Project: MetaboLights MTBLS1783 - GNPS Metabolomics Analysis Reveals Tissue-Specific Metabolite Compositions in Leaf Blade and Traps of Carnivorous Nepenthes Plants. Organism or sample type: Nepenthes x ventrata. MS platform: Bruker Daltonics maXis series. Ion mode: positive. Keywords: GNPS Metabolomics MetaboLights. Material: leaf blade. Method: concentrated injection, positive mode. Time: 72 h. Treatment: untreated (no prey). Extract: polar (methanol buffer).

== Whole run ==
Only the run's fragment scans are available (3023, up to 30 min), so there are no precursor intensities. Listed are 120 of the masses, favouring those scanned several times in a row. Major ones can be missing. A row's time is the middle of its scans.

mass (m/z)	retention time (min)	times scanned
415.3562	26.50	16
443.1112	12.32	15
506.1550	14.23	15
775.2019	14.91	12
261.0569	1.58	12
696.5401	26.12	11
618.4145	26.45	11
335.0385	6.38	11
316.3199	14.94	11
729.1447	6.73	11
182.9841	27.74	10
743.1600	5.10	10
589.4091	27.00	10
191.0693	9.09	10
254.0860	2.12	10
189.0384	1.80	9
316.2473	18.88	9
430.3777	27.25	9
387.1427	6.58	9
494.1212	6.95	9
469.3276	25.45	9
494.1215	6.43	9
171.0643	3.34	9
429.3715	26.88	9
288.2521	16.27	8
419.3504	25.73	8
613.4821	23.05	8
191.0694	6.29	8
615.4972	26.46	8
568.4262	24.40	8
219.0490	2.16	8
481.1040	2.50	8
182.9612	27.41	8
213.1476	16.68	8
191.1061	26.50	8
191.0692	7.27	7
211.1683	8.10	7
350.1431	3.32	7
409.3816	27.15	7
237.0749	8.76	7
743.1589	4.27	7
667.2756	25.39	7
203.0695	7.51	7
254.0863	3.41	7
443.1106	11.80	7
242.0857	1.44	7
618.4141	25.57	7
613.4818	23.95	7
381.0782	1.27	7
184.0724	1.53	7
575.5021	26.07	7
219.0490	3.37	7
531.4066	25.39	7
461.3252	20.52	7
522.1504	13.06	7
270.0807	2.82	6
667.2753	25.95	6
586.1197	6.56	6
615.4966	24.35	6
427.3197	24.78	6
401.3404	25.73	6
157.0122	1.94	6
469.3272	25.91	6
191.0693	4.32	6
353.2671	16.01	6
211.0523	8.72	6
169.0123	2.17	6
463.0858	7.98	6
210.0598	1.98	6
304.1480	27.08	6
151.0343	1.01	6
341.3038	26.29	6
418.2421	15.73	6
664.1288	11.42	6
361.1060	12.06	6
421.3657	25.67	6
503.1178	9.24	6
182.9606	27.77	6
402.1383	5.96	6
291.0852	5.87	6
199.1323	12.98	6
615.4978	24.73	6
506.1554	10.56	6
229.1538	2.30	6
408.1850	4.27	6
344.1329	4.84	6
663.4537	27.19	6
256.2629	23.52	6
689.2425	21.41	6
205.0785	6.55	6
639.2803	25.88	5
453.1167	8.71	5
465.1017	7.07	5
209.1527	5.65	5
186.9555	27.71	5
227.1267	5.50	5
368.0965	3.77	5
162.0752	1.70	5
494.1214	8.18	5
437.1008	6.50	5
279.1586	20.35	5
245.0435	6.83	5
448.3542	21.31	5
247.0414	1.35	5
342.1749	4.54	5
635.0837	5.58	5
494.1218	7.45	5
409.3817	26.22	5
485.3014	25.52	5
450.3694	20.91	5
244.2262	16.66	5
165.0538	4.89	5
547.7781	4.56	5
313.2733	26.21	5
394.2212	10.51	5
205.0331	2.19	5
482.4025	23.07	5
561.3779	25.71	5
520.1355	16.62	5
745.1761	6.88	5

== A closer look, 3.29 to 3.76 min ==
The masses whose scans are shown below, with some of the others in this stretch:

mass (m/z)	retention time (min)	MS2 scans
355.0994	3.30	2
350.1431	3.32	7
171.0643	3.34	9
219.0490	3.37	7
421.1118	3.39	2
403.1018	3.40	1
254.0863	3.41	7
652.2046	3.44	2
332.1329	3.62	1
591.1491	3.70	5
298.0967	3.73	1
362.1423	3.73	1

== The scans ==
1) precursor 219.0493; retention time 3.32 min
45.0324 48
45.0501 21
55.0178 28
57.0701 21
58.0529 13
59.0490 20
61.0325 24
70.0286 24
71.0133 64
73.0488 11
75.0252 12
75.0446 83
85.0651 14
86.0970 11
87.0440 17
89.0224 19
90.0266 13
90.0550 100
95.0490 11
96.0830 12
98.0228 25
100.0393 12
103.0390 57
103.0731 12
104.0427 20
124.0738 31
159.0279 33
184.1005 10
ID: Precursor loses C2H4O2 to 159.0279. Fragments with one fitting formula: 103.0390 C4H7O3+, 100.0393 C4H6NO2+, 98.0228 C4H4NO2+, 89.0224 C3H5O3+, 87.0440 C4H7O2+, 85.0651 C5H9O+, 75.0446 C3H7O2+, 71.0133 C3H3O2+, 70.0286 C3H4NO+, 59.0490 C3H7O+, 57.0701 C4H9+, 55.0178 C3H3O+. No formula scored well. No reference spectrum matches.

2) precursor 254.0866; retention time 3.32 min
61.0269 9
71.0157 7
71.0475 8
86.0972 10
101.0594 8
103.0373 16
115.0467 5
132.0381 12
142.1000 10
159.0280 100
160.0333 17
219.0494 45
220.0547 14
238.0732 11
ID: Tentative composition C8H16NO8+. (p = 0.63).
Fragment ions: 219.0494 = C8H11O7+ | 159.0280 = C6H7O5+ | 101.0594 = C5H9O2+ | 86.0972 = C5H12N+

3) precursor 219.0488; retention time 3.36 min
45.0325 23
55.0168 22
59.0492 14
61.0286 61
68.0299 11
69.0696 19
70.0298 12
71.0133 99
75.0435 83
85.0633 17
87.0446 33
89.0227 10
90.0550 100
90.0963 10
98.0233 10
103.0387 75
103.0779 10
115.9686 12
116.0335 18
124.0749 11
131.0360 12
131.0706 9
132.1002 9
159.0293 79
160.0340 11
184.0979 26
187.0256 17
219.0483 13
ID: C8H11O7+; most likely C8H10O7 as [M+H]+. No structure assigned. This scan alone may not settle the call. (p = 0.82).
Fragment ions: 219.0483 = precursor | 159.0293 = C6H7O5+ | 131.0706 = C6H11O3+ | 103.0387 = C4H7O3+ | 89.0227 = C3H5O3+ | 87.0446 = C4H7O2+ | 75.0435 = C3H7O2+ | 71.0133 = C3H3O2+ | 69.0696 = C5H9+ | 61.0286 = C2H5O2+ | 59.0492 = C3H7O+ | 55.0168 = C3H3O+ | 45.0325 = C2H5O+

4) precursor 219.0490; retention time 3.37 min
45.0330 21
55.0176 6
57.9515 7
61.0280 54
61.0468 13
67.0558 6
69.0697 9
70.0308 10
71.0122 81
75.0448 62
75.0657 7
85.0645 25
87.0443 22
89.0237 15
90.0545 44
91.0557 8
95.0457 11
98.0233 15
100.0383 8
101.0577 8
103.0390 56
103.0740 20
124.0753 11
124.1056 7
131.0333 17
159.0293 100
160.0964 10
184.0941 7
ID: C8H11O7+; most likely C8H10O7 as [M+H]+. No structure assigned. (p = 0.84).
Fragment ions: 159.0293 = C6H7O5+ | 131.0333 = C5H7O4+ | 103.0390 = C4H7O3+ | 89.0237 = C3H5O3+ | 87.0443 = C4H7O2+ | 85.0645 = C5H9O+ | 75.0448 = C3H7O2+ | 71.0122 = C3H3O2+ | 69.0697 = C5H9+ | 61.0280 = C2H5O2+ | 55.0176 = C3H3O+ | 45.0330 = C2H5O+

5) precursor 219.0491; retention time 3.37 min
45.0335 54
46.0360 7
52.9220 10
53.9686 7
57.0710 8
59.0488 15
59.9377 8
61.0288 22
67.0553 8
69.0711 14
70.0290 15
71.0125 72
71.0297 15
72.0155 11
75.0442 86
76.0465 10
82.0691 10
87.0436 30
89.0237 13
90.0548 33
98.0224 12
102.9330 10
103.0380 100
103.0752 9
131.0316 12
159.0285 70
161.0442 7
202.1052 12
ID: C8H11O7+; most likely C8H10O7 as [M+H]+. No structure assigned. (p = 0.84).
Fragment ions: 161.0442 = C6H9O5+ | 159.0285 = C6H7O5+ | 103.0752 = C5H11O2+ | 103.0380 = C4H7O3+ | 89.0237 = C3H5O3+ | 87.0436 = C4H7O2+ | 75.0442 = C3H7O2+ | 71.0125 = C3H3O2+ | 61.0288 = C2H5O2+ | 59.0488 = C3H7O+ | 45.0335 = C2H5O+

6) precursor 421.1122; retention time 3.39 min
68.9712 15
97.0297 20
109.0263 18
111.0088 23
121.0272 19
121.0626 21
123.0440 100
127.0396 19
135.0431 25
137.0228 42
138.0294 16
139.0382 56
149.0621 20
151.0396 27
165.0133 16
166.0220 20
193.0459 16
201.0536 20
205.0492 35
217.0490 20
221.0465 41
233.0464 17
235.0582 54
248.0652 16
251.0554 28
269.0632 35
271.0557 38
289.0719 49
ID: Composition C20H21O10+; not identified further. This scan alone may not settle the call.

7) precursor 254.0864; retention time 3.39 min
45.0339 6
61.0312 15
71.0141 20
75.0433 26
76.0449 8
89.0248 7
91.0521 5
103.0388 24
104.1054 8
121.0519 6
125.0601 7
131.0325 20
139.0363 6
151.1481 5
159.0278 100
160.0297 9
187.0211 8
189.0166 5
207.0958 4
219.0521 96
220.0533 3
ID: Tentative composition C8H16NO8+. This scan alone may not settle the call.

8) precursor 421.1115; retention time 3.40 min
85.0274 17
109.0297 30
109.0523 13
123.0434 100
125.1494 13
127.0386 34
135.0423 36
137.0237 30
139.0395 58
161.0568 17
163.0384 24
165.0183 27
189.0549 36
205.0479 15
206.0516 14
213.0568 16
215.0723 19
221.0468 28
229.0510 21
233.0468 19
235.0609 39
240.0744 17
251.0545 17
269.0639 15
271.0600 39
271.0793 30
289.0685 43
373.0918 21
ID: Composition C20H21O10+; not identified further. (p = 0.92).
Fragment ions: 373.0918 = C19H17O8+ | 289.0685 = C15H13O6+ | 271.0793 = C12H15O7+ | 271.0600 = C15H11O5+ | 269.0639 = C12H13O7+ | 251.0545 = C12H11O6+ | 189.0549 = C11H9O3+ | 165.0183 = C8H5O4+ | 163.0384 = C9H7O3+ | 139.0395 = C7H7O3+ | 137.0237 = C7H5O3+ | 127.0386 = C6H7O3+ | 123.0434 = C7H7O2+ | 85.0274 = C4H5O2+

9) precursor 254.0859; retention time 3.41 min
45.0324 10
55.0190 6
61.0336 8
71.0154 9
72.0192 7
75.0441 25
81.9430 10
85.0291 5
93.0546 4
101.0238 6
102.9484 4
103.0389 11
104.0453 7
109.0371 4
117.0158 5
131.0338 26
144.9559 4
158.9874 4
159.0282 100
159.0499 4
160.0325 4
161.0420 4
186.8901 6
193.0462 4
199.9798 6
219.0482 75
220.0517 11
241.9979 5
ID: Tentative composition C8H16NO8+. This scan alone may not settle the call. (p = 0.84).
Fragment ions: 219.0482 = C8H11O7+ | 159.0282 = C6H7O5+ | 131.0338 = C5H7O4+ | 103.0389 = C4H7O3+ | 101.0238 = C4H5O3+ | 85.0291 = C4H5O2+ | 75.0441 = C3H7O2+ | 45.0324 = C2H5O+

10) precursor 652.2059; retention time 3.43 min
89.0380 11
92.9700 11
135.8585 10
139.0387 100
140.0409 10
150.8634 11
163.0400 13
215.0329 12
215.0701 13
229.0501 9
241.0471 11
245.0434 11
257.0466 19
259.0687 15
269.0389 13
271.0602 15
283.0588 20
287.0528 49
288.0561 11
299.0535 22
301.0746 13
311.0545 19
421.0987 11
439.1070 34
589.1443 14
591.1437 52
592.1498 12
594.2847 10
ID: Tentative composition C26H38NO18+. (p = 0.60).
Fragment ions: 591.1437 = C23H29NO17+• | 439.1070 = C16H23O14+ | 421.0987 = C16H21O13+ | 311.0545 = C17H11O6+ | 301.0746 = C9H17O11+ | 299.0535 = C16H11O6+ | 287.0528 = C15H11O6+ | 283.0588 = C16H11O5+ | 271.0602 = C15H11O5+ | 259.0687 = C10H13NO7+• | 245.0434 = C13H9O5+ | 229.0501 = C13H9O4+ | 215.0701 = C13H11O3+ | 215.0329 = C12H7O4+ | 139.0387 = C7H7O3+ | 89.0380 = C7H5+

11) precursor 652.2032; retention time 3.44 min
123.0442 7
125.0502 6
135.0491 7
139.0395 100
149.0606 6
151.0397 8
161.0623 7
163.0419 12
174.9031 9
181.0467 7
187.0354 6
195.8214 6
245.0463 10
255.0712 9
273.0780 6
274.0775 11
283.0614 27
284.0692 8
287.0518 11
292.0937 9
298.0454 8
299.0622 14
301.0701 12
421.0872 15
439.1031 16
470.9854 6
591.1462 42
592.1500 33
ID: Tentative composition C33H34NO13+. This scan alone may not settle the call. (p = 0.68).
Fragment ions: 591.1462 = C31H27O12+ | 439.1031 = C23H19O9+ | 301.0701 = C16H13O6+ | 299.0622 = C12H13NO8+• | 284.0692 = C19H10NO2+ | 255.0712 = C8H15O9+ | 139.0395 = C7H7O3+ | 123.0442 = C7H7O2+

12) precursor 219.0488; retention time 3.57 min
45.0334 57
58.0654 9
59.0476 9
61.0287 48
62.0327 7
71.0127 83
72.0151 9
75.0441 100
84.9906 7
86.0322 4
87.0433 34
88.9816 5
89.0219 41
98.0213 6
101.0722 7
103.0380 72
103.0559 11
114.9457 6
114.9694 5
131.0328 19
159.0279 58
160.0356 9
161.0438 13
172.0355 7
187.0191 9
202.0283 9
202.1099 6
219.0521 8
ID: C8H11O7+; most likely C8H10O7 as [M+H]+. No structure assigned. (p = 0.86).
Fragment ions: 161.0438 = C6H9O5+ | 159.0279 = C6H7O5+ | 131.0328 = C5H7O4+ | 103.0380 = C4H7O3+ | 87.0433 = C4H7O2+ | 75.0441 = C3H7O2+ | 71.0127 = C3H3O2+ | 61.0287 = C2H5O2+ | 45.0334 = C2H5O+

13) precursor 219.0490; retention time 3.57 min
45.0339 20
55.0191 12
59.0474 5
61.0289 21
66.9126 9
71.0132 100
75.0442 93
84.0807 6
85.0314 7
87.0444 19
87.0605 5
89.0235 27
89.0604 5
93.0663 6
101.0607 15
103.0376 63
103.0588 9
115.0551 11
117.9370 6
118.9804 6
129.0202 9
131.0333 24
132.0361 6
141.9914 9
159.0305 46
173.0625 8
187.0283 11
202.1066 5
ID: Tentative composition C8H11O7+. The call may need more than this one scan. (p = 0.74).
Fragment ions: 131.0333 = C5H7O4+ | 89.0604 = C4H9O2+ | 89.0235 = C3H5O3+ | 87.0444 = C4H7O2+ | 75.0442 = C3H7O2+ | 71.0132 = C3H3O2+ | 61.0289 = C2H5O2+ | 45.0339 = C2H5O+

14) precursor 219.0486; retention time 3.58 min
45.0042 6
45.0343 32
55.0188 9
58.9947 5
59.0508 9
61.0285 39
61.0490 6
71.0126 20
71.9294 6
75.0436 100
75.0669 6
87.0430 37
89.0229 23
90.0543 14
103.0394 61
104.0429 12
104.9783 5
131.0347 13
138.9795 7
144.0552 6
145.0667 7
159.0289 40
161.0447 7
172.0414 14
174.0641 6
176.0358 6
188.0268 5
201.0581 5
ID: C8H11O7+; most likely C8H10O7 as [M+H]+. No structure assigned. (p = 0.85).
Fragment ions: 161.0447 = C6H9O5+ | 159.0289 = C6H7O5+ | 103.0394 = C4H7O3+ | 89.0229 = C3H5O3+ | 87.0430 = C4H7O2+ | 75.0436 = C3H7O2+ | 71.0126 = C3H3O2+ | 61.0285 = C2H5O2+ | 45.0343 = C2H5O+

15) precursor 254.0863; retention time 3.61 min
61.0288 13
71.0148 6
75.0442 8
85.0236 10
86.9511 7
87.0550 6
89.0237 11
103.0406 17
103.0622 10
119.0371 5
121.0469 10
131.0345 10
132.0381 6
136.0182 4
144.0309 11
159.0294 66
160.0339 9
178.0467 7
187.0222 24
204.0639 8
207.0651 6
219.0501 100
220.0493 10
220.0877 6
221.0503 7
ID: Tentative composition C8H16NO8+. This scan alone may not settle the call. (p = 0.84).
Fragment ions: 219.0501 = C8H11O7+ | 159.0294 = C6H7O5+ | 131.0345 = C5H7O4+ | 103.0406 = C7H5N+• | 89.0237 = C3H5O3+ | 75.0442 = C3H7O2+ | 61.0288 = C2H5O2+

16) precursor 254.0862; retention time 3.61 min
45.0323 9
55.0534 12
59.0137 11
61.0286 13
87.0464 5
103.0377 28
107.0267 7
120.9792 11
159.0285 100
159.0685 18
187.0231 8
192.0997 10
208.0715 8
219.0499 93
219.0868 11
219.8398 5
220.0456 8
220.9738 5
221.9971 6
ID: Tentative composition C8H16NO8+. This scan alone may not settle the call. (p = 0.84).
Fragment ions: 220.0456 = C7H10NO7+ | 219.0499 = C8H11O7+ | 187.0231 = C7H7O6+ | 159.0285 = C6H7O5+ | 61.0286 = C2H5O2+ | 55.0534 = C4H7+

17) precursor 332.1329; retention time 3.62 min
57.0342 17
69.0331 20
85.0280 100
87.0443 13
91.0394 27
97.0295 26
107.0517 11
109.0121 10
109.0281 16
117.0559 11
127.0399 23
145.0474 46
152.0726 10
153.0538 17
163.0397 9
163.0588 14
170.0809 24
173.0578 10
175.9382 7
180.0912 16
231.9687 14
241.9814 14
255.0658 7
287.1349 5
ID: Tentative composition C14H22NO8+. This scan alone may not settle the call. (p = 0.79).
Fragment ions: 170.0809 = C8H12NO3+ | 163.0588 = C6H11O5+ | 153.0538 = C8H9O3+ | 109.0281 = C6H5O2+ | 109.0121 = C2H5O5+ | 91.0394 = C3H7O3+ | 87.0443 = C4H7O2+ | 85.0280 = C4H5O2+ | 69.0331 = C4H5O+ | 57.0342 = C3H5O+

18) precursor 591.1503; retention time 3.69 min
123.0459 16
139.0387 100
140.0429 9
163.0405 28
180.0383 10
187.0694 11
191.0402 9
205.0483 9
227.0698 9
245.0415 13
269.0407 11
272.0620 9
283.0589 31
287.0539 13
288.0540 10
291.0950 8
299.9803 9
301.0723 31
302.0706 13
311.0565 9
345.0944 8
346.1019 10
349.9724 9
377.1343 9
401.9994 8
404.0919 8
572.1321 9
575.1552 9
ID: Tentative composition C28H31O12S+. (p = 0.60).
Fragment ions: 377.1343 = C27H21S+ | 311.0565 = C14H15O6S+ | 301.0723 = C13H17O6S+ | 287.0539 = C15H11O6+ | 283.0589 = C16H11O5+ | 245.0415 = C17H9S+ | 227.0698 = C14H11O3+ | 205.0483 = C11H9O4+ | 139.0387 = C7H7O3+

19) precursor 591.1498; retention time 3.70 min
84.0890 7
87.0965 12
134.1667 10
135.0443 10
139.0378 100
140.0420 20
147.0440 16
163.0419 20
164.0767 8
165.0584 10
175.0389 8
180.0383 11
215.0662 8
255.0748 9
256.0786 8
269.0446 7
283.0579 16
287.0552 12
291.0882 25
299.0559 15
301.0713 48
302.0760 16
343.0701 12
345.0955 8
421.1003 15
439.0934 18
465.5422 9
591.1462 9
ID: Tentative composition C31H27O12+. This scan alone may not settle the call. (p = 0.74).
Fragment ions: 591.1462 = precursor | 345.0955 = C18H17O7+ | 301.0713 = C16H13O6+ | 299.0559 = C16H11O6+ | 287.0552 = C15H11O6+ | 283.0579 = C16H11O5+ | 269.0446 = C15H9O5+ | 175.0389 = C10H7O3+ | 147.0440 = C9H7O2+ | 139.0378 = C7H7O3+ | 135.0443 = C8H7O2+

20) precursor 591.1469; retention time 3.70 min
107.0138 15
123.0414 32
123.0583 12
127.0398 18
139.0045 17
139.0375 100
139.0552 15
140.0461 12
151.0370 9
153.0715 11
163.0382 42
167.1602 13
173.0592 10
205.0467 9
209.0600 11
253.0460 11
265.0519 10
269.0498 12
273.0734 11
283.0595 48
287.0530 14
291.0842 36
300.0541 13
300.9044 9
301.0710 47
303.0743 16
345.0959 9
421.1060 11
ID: Tentative composition C31H27O12+. This scan alone may not settle the call.

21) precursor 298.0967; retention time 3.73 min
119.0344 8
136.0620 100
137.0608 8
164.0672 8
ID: [M+H]+ of C11H15N5O3S, probably 5'-methylthioadenosine, CSCC1OC(n2cnc3c(N)ncnc32)C(O)C1O. (p = 0.73).
Candidates for C11H15N5O3S [M+H]+, with the chance of each: 5'-methylthioadenosine, CSCC1OC(n2cnc3c(N)ncnc32)C(O)C1O (0.73) | none of these (0.27)
Fragment ions: 136.0620 = C5H6N5+ protonated adenine | 119.0344 = C5H3N4+

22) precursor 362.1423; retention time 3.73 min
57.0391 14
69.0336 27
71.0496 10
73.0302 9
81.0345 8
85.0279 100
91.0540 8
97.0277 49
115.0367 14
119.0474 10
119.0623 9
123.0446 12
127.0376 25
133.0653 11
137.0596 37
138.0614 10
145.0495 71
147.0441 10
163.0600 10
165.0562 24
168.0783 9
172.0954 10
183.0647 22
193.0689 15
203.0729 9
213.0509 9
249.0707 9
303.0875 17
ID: Tentative composition C15H24NO9+. This scan alone may not settle the call. (p = 0.85).
Fragment ions: 183.0647 = C9H11O4+ | 165.0562 = C12H7N+• | 163.0600 = C6H11O5+ | 147.0441 = C9H7O2+ | 145.0495 = C6H9O4+ | 137.0596 = C8H9O2+ | 133.0653 = C9H9O+ | 123.0446 = C7H7O2+ | 97.0277 = C5H5O2+ | 91.0540 = C7H7+ | 85.0279 = C4H5O2+ | 71.0496 = C4H7O+ | 69.0336 = C4H5O+

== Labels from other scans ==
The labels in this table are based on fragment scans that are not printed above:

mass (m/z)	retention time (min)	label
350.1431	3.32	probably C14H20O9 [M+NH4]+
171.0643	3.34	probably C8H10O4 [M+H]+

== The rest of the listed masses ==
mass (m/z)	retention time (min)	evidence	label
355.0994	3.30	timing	probably [M+Na]+ of the molecule that gives 350.1431 (C14H20O9)
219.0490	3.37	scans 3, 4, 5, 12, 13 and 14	probably C8H10O7 [M+H]+
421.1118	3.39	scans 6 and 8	probably C20H21O10+
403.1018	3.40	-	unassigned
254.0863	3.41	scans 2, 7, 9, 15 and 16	tentatively C8H16NO8+
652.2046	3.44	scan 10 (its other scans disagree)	tentatively C26H38NO18+
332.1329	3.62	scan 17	tentatively C14H22NO8+
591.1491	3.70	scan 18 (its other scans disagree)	tentatively C28H31O12S+
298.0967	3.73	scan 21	likely 5'-methylthioadenosine, C11H15N5O3S [M+H]+
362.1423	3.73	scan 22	tentatively C15H24NO9+

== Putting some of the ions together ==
- At 3.32 min, 2 masses probably come from one molecule, C14H20O9: 350.1431 [M+NH4]+ and 355.0994 [M+Na]+.